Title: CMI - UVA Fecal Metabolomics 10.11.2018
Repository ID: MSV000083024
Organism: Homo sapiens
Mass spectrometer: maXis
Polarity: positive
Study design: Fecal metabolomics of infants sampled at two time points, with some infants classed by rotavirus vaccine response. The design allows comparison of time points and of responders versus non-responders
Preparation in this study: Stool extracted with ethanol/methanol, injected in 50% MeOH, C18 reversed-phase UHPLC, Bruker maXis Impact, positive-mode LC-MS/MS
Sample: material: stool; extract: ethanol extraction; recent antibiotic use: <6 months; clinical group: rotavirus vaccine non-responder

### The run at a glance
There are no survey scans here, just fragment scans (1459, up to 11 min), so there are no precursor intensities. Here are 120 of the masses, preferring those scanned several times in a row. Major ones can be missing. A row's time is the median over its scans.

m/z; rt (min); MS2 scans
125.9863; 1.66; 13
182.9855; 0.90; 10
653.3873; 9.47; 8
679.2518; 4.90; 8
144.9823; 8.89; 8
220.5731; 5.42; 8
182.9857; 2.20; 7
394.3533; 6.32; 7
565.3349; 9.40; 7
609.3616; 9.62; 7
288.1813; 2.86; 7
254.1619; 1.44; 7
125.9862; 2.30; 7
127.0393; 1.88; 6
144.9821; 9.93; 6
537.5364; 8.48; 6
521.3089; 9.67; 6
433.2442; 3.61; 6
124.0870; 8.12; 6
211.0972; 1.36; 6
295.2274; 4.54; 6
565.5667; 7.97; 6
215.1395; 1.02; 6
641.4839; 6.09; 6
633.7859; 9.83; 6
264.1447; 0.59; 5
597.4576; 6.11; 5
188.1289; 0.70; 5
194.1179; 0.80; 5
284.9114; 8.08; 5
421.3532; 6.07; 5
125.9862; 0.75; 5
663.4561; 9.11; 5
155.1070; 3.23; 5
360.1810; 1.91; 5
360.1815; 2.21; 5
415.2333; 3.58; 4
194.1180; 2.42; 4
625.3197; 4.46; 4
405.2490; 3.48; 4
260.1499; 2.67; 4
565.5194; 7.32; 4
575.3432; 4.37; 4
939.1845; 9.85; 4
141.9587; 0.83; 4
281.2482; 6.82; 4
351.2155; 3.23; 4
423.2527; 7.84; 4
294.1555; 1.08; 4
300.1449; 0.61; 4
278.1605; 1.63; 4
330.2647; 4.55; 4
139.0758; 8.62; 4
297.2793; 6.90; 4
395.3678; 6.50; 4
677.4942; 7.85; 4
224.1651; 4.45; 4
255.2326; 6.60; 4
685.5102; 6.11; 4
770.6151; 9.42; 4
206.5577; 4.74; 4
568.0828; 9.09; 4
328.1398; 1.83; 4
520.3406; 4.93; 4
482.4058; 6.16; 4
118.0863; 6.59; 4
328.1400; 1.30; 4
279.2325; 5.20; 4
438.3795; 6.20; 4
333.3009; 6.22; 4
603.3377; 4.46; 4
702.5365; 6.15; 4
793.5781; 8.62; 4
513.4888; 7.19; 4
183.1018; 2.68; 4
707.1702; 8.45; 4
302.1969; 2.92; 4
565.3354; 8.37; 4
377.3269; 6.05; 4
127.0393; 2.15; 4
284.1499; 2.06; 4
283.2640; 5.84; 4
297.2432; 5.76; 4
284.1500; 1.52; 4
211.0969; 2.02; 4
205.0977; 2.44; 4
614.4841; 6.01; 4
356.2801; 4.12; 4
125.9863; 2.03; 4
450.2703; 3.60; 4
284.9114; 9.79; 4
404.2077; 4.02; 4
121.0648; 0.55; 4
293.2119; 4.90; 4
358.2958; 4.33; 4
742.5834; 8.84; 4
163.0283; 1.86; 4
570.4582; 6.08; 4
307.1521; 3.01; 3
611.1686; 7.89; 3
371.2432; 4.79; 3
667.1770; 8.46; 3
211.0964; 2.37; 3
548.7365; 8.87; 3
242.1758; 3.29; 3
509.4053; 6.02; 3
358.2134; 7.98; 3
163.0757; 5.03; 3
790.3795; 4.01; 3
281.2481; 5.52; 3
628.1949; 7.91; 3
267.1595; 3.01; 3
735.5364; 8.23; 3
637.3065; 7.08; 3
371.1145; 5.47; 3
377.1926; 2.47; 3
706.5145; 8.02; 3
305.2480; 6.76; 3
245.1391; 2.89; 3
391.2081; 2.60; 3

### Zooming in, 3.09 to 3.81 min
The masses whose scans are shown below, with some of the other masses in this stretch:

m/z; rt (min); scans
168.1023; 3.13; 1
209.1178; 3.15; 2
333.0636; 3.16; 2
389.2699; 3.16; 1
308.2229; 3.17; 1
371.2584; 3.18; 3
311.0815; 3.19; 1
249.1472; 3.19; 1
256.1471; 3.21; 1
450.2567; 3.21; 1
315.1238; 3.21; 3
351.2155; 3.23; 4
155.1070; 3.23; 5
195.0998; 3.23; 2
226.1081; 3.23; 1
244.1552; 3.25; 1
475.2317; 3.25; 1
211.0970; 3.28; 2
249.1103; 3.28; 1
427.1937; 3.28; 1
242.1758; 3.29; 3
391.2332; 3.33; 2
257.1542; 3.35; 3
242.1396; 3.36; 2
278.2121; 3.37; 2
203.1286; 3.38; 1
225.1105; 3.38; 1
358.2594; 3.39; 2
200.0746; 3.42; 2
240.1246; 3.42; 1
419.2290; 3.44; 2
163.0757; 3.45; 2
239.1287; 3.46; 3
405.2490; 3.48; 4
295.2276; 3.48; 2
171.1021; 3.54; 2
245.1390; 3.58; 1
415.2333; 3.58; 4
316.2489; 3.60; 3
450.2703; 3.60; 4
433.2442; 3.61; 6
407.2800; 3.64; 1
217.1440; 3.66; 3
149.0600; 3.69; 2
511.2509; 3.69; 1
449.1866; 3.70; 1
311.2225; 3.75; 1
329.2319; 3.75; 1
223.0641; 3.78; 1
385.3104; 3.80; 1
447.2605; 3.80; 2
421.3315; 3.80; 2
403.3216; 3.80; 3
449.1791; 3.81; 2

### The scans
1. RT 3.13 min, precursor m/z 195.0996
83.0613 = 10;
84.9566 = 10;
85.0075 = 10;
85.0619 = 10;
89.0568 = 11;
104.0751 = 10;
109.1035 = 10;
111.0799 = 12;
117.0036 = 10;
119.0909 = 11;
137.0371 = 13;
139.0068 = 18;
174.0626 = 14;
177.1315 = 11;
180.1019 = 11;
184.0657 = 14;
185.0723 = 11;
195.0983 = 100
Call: Ion formula probably C9H16NaO3+. This scan alone may not settle the call.

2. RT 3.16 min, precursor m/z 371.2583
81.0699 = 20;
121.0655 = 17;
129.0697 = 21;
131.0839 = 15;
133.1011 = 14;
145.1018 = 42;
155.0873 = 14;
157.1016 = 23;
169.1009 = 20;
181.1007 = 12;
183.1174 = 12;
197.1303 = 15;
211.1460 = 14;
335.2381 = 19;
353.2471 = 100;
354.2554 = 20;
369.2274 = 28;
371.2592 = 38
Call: Ion formula probably C24H35O3+. Confidence 0.83.
Peak assignments: 371.2592 precursor; 354.2554 C24H34O2+•; 353.2471 C24H33O2+ (loss of H2O); 183.1174 C14H15+; 181.1007 C14H13+; 169.1009 C13H13+; 157.1016 C12H13+; 145.1018 C11H13+; 133.1011 C10H13+; 129.0697 C10H9+; 121.0655 C8H9O+; 81.0699 C6H9+

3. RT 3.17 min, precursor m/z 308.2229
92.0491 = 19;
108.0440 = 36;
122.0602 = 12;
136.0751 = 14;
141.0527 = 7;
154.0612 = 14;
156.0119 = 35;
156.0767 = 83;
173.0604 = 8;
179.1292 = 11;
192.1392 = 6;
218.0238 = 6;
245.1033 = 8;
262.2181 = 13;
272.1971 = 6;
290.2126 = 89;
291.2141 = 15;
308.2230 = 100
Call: Likely formula C18H29NO3 ([M+H]+, ion C18H30NO3+).

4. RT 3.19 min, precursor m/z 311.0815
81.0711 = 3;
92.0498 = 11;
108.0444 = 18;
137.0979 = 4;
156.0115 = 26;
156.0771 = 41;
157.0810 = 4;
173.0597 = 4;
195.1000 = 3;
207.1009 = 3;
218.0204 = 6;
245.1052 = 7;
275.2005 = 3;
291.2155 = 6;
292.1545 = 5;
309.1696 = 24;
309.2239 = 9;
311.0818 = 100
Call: [M+H]+ of C12H14N4O4S; best candidate, uncertain: Sulfadimethoxine, COc1cc(NS(=O)(=O)c2ccc(N)cc2)nc(OC)n1. Confidence 0.58. Class: Benzene and substituted derivatives.
Ranked candidates for C12H14N4O4S [M+H]+: Sulfadimethoxine, COc1cc(NS(=O)(=O)c2ccc(N)cc2)nc(OC)n1: 0.58; Sulfadoxine, COc1ncnc(NS(=O)(=O)c2ccc(N)cc2)c1OC: 0.15; sulphamoprine, COc1cc(OC)nc(NS(=O)(=O)c2ccc(N)cc2)n1: 0.14; none of these: 0.13
Peak assignments: 311.0818 precursor; 156.0771 C6H10N3O2+; 156.0115 C6H6NO2S+; 108.0444 C6H6NO+; 92.0498 C6H6N+

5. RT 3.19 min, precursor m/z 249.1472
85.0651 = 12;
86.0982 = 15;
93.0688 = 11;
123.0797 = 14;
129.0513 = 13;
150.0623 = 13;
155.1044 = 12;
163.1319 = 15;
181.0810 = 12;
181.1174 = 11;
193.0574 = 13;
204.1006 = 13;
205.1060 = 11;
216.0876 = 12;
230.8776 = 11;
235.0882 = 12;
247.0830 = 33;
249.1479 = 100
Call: By mass alone: 85.0651 C5H9O+.

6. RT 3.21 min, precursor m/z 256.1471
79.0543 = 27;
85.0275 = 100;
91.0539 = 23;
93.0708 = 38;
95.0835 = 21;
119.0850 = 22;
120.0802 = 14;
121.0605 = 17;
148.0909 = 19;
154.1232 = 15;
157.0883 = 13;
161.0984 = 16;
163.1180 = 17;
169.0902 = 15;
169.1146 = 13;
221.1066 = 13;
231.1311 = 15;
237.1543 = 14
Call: By mass alone: 91.0539 C7H7+, 79.0543 C6H7+.

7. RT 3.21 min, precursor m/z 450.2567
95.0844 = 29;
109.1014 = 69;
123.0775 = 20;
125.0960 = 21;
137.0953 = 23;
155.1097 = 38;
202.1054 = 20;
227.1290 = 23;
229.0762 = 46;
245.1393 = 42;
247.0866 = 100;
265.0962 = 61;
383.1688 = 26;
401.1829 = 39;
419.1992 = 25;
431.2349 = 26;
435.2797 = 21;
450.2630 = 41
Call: By mass alone: 125.0960 C8H13O+, 109.1014 C8H13+.

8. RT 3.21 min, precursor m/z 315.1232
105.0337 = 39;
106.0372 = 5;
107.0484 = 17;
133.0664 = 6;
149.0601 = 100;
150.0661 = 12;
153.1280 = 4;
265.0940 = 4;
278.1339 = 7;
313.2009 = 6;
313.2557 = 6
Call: Tentatively Diethylene glycol dibenzoate, O=C(OCCOCCOC(=O)c1ccccc1)c1ccccc1 or a related isomer (C18H18O5, [M+H]+). Confidence 0.65.
Ranked candidates for C18H18O5 [M+H]+: Diethylene glycol dibenzoate, O=C(OCCOCCOC(=O)c1ccccc1)c1ccccc1: 0.43; none of these: 0.57
Peak assignments: 149.0601 C9H9O2+; 107.0484 C7H7O+; 105.0337 C7H5O+

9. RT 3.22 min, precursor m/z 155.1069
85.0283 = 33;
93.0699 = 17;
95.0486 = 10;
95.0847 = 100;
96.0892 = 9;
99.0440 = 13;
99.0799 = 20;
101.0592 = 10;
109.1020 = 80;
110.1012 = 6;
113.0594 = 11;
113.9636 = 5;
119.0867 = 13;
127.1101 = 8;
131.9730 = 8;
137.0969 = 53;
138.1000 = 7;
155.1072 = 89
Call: Likely formula C9H14O2 ([M+H]+, ion C9H15O2+). This scan alone may not settle the call. Confidence 0.93.
Peak assignments: 155.1072 precursor; 137.0969 C9H13O+ (loss of H2O); 113.0594 C6H9O2+ (loss of C3H6); 109.1020 C8H13+ (loss of CH2O2); 101.0592 C5H9O2+ (loss of C4H6); 99.0799 C6H11O+ (loss of C3H4O); 99.0440 C5H7O2+ (loss of C4H8); 95.0847 C7H11+ (loss of C2H4O2); 95.0486 C6H7O+ (loss of C3H8O); 93.0699 C7H9+ (loss of C2H6O2); 85.0283 C4H5O2+ (loss of C5H10)

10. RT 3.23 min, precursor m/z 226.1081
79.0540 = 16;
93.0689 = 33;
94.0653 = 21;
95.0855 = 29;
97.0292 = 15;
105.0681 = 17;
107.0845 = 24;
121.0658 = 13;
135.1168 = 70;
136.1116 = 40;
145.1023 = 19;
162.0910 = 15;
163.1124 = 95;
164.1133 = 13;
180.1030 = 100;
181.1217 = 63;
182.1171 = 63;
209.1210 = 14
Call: Ion formula probably C11H16NO4+.

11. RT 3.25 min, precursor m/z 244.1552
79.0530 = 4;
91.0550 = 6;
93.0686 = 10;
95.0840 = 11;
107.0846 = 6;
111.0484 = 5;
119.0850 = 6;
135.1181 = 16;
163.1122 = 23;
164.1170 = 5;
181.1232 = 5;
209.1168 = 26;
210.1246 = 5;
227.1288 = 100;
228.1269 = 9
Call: Likely formula C12H18O4 ([M+NH4]+, ion C12H22NO4+). Confidence 0.94.
Peak assignments: 227.1288 C12H19O4+ (loss of NH3); 209.1168 C12H17O3+ (loss of H2O + NH3); 181.1232 C11H17O2+ (loss of CH5NO2); 163.1122 C11H15O+; 119.0850 C9H11+; 107.0846 C8H11+; 91.0550 C7H7+

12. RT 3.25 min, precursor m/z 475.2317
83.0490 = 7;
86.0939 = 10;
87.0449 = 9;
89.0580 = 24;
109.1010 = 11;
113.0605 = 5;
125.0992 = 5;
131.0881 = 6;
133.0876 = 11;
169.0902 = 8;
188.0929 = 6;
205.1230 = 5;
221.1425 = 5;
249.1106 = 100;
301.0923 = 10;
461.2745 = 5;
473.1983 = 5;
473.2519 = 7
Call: Appears at about the same time as scan 11, and together they fit one molecule, C12H18O4, as [M+NH4]+ there and [2M+Na]+ here. The ion is then C24H36NaO8+.
Peak assignments: 301.0923 C13H17O8+; 249.1106 C12H18NaO4+; 205.1230 C13H17O2+; 113.0605 C6H9O2+; 109.1010 C8H13+; 87.0449 C4H7O2+; 83.0490 C5H7O+

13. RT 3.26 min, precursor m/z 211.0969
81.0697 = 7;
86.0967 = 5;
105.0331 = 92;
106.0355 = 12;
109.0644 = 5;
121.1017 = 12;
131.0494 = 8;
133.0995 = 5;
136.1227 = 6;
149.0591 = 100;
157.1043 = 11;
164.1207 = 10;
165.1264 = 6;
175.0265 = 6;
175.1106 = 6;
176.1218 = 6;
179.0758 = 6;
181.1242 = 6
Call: Likely formula C11H14O4 ([M+H]+, ion C11H15O4+). Confidence 0.94. Class: Benzene and substituted derivatives.
Ranked candidates for C11H14O4 [M+H]+: 2-(2-Hydroxyethoxy)ethyl benzoate, O=C(OCCOCCO)c1ccccc1: 0.38; 2-(methoxymethoxy)ethyl benzoate, COCOCCOC(=O)c1ccccc1: 0.15; none of these: 0.47
Peak assignments: 149.0591 C9H9O2+ (loss of C2H6O2); 131.0494 C9H7O+; 121.1017 C9H13+ (loss of C2H2O4); 109.0644 C7H9O+; 105.0331 C7H5O+; 81.0697 C6H9+

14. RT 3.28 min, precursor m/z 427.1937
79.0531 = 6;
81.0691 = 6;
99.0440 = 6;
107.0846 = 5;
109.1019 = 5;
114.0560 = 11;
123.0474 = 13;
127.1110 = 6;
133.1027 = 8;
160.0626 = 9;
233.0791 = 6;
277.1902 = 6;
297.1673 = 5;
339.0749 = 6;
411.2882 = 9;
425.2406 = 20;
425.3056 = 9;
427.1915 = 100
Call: By mass alone: 99.0440 C5H7O2+.

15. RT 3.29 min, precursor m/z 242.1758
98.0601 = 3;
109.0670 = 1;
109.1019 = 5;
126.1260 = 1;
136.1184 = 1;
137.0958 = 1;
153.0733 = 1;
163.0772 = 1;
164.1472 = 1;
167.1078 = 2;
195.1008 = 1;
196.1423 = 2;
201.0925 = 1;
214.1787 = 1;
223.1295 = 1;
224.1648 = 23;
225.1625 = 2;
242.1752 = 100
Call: Composition C13H24NO3+; not identified further. Confidence 0.97.
Peak assignments: 242.1752 precursor; 224.1648 C13H22NO2+ (loss of H2O); 137.0958 C9H13O+; 109.1019 C8H13+; 98.0601 C5H8NO+

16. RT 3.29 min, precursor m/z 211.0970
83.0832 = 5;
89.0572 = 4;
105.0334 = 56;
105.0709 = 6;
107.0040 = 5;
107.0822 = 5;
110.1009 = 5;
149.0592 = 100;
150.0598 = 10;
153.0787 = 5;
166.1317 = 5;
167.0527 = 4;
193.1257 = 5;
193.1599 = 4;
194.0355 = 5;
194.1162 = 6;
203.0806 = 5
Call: Likely formula C11H14O4 ([M+H]+, ion C11H15O4+). Confidence 0.97.
Ranked candidates for C11H14O4 [M+H]+: 2-(2-Hydroxyethoxy)ethyl benzoate, O=C(OCCOCCO)c1ccccc1: 0.38; 2-(methoxymethoxy)ethyl benzoate, COCOCCOC(=O)c1ccccc1: 0.26; none of these: 0.36
Peak assignments: 149.0592 C9H9O2+ (loss of C2H6O2); 105.0709 C8H9+; 105.0334 C7H5O+

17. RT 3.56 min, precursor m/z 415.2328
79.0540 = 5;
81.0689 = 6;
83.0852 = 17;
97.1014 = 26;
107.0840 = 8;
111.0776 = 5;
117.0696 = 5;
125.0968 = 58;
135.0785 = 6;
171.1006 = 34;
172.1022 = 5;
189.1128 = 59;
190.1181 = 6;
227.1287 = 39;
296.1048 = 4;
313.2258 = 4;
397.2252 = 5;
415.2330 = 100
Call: Composition C21H35O8+; not identified further. Possibly formed in the source. Confidence 0.96.
Peak assignments: 415.2330 precursor; 227.1287 C12H19O4+; 189.1128 C9H17O4+; 171.1006 C9H15O3+; 125.0968 C8H13O+; 117.0696 C9H9+; 97.1014 C7H13+; 83.0852 C6H11+; 79.0540 C6H7+

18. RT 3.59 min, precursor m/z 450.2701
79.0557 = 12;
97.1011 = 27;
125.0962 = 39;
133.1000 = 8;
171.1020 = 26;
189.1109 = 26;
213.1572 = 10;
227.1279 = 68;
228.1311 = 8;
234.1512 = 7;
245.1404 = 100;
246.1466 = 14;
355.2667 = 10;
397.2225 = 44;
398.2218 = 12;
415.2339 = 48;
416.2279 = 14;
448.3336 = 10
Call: Composition C21H40NO9+; not identified further. Confidence 1.00. Class: Glycerolipids.
Peak assignments: 416.2279 C20H34NO8+; 415.2339 C21H35O8+ (loss of H2O + NH3); 397.2225 C21H33O7+ (loss of 2 H2O + NH3); 245.1404 C15H19NO2+•; 227.1279 C12H19O4+; 171.1020 C9H15O3+; 125.0962 C8H13O+; 97.1011 C7H13+

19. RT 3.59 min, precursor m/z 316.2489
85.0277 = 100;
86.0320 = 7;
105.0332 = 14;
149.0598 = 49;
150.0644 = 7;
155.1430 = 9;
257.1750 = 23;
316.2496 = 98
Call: Composition C17H34NO4+; not identified further. Confidence 1.00. Class: Fatty Acyls.
Peak assignments: 316.2496 precursor; 257.1750 C14H25O4+ (loss of C3H9N); 155.1430 C10H19O+; 149.0598 C9H9O2+; 105.0332 C7H5O+; 85.0277 C4H5O2+

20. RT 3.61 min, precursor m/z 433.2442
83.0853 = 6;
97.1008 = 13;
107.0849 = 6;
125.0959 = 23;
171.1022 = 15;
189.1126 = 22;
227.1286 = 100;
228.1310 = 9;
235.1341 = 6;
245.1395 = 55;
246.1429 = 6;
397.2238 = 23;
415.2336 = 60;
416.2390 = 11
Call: Ion formula probably C21H37O9+.
Peak assignments: 415.2336 C21H35O8+ (loss of H2O); 227.1286 C12H19O4+; 189.1126 C9H17O4+; 171.1022 C9H15O3+; 125.0959 C8H13O+; 107.0849 C8H11+; 97.1008 C7H13+; 83.0853 C6H11+

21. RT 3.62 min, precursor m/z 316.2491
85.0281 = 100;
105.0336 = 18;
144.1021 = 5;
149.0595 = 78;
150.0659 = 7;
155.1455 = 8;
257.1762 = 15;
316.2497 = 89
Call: [M+H]+ of CAR 10:0, C17H33NO4 (rule-based lipid annotation). Branching and the place of the chain on the backbone are not determined.
Peak assignments: 316.2497 precursor; 149.0595 C9H9O2+; 144.1021 C7H14NO2+; 105.0336 C7H5O+; 85.0281 C4H5O2+

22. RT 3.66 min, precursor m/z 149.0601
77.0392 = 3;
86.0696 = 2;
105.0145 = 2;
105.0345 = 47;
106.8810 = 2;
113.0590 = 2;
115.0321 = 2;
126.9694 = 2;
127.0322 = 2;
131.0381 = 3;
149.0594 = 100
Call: Composition C9H9O2+; not identified further. Possibly formed in the source. Confidence 0.95.
Peak assignments: 149.0594 precursor; 105.0345 C7H5O+ (loss of C2H4O); 77.0392 C6H5+ (loss of C3H4O2)

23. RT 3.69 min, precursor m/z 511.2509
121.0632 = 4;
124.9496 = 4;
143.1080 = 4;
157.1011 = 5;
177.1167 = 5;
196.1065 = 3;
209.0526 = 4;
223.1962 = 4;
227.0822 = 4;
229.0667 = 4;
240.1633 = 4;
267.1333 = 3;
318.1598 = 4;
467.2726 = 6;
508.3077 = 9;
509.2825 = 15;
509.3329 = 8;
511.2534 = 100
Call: By mass alone: 157.1011 C12H13+.

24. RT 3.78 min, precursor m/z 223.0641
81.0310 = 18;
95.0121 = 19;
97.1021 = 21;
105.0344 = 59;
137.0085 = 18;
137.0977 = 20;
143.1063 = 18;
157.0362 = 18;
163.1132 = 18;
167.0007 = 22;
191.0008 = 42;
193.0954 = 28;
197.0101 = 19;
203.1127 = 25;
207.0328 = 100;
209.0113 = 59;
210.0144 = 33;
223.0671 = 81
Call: Losses from the precursor: C4H8 to 167.0007, SO3 to 143.1063. By mass alone: 143.1063 C8H15O2+.

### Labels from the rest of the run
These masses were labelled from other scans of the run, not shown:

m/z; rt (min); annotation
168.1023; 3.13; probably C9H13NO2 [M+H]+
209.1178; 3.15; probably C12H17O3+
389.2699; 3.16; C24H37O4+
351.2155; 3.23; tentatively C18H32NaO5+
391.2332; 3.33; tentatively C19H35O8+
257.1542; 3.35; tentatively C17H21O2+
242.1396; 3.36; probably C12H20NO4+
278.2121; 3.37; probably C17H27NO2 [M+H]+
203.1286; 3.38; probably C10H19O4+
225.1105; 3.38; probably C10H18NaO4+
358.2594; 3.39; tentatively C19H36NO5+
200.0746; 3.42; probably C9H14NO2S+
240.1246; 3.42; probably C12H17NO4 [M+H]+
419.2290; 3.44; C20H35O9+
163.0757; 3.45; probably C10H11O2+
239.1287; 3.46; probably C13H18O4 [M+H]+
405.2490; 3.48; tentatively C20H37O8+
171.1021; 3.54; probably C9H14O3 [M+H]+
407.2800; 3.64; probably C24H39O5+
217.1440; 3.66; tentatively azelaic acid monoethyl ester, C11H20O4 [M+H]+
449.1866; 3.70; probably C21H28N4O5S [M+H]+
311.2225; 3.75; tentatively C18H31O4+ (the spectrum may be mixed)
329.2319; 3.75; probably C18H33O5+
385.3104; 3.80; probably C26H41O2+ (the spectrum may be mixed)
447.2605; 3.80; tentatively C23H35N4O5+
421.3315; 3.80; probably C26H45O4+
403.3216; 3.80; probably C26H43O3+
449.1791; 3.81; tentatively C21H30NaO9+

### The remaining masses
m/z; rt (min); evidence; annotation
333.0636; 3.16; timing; probably [M+Na]+ of the molecule that gives 311.0815 (tentatively Sulfadimethoxine), often an added standard
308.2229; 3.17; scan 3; probably C18H29NO3 [M+H]+
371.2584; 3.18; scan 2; tentatively C24H35O3+
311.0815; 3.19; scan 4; tentatively Sulfadimethoxine, C12H14N4O4S [M+H]+, often an added standard
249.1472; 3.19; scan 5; not assigned
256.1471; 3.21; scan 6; not assigned
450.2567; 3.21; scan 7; not assigned
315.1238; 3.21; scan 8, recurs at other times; tentatively Diethylene glycol dibenzoate or an isomer, C18H18O5 [M+H]+, usually a lab contaminant (perhaps background, or a peak's tail)
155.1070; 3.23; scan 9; probably C9H14O2 [M+H]+
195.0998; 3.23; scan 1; tentatively C9H16NaO3+
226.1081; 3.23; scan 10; tentatively C11H16NO4+
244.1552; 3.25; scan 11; probably C12H18O4 [M+NH4]+
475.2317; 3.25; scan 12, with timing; probably [2M+Na]+ of the molecule that gives 244.1552 (C12H18O4)
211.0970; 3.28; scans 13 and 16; probably C11H14O4 [M+H]+
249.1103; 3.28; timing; probably [M+Na]+ of the molecule that gives 244.1552 (C12H18O4)
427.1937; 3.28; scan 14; not assigned
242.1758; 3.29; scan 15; C13H24NO3+
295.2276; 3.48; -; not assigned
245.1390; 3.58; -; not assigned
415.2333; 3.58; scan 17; C21H35O8+
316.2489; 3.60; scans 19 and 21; CAR 10:0, C17H33NO4 [M+H]+
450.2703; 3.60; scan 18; C21H40NO9+
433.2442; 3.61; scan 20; tentatively C21H37O9+
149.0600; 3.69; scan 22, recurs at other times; C9H9O2+ (perhaps background, or a peak's tail)
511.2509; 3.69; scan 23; not assigned
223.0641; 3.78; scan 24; not assigned

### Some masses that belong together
- At 3.19 min, 2 masses probably come from one molecule, tentatively Sulfadimethoxine (C12H14N4O4S), often an added standard: 311.0815 [M+H]+ and 333.0636 [M+Na]+.
- At 3.25 min, 3 masses probably come from one molecule, C12H18O4: 244.1552 [M+NH4]+, 249.1103 [M+Na]+ and 475.2317 [2M+Na]+.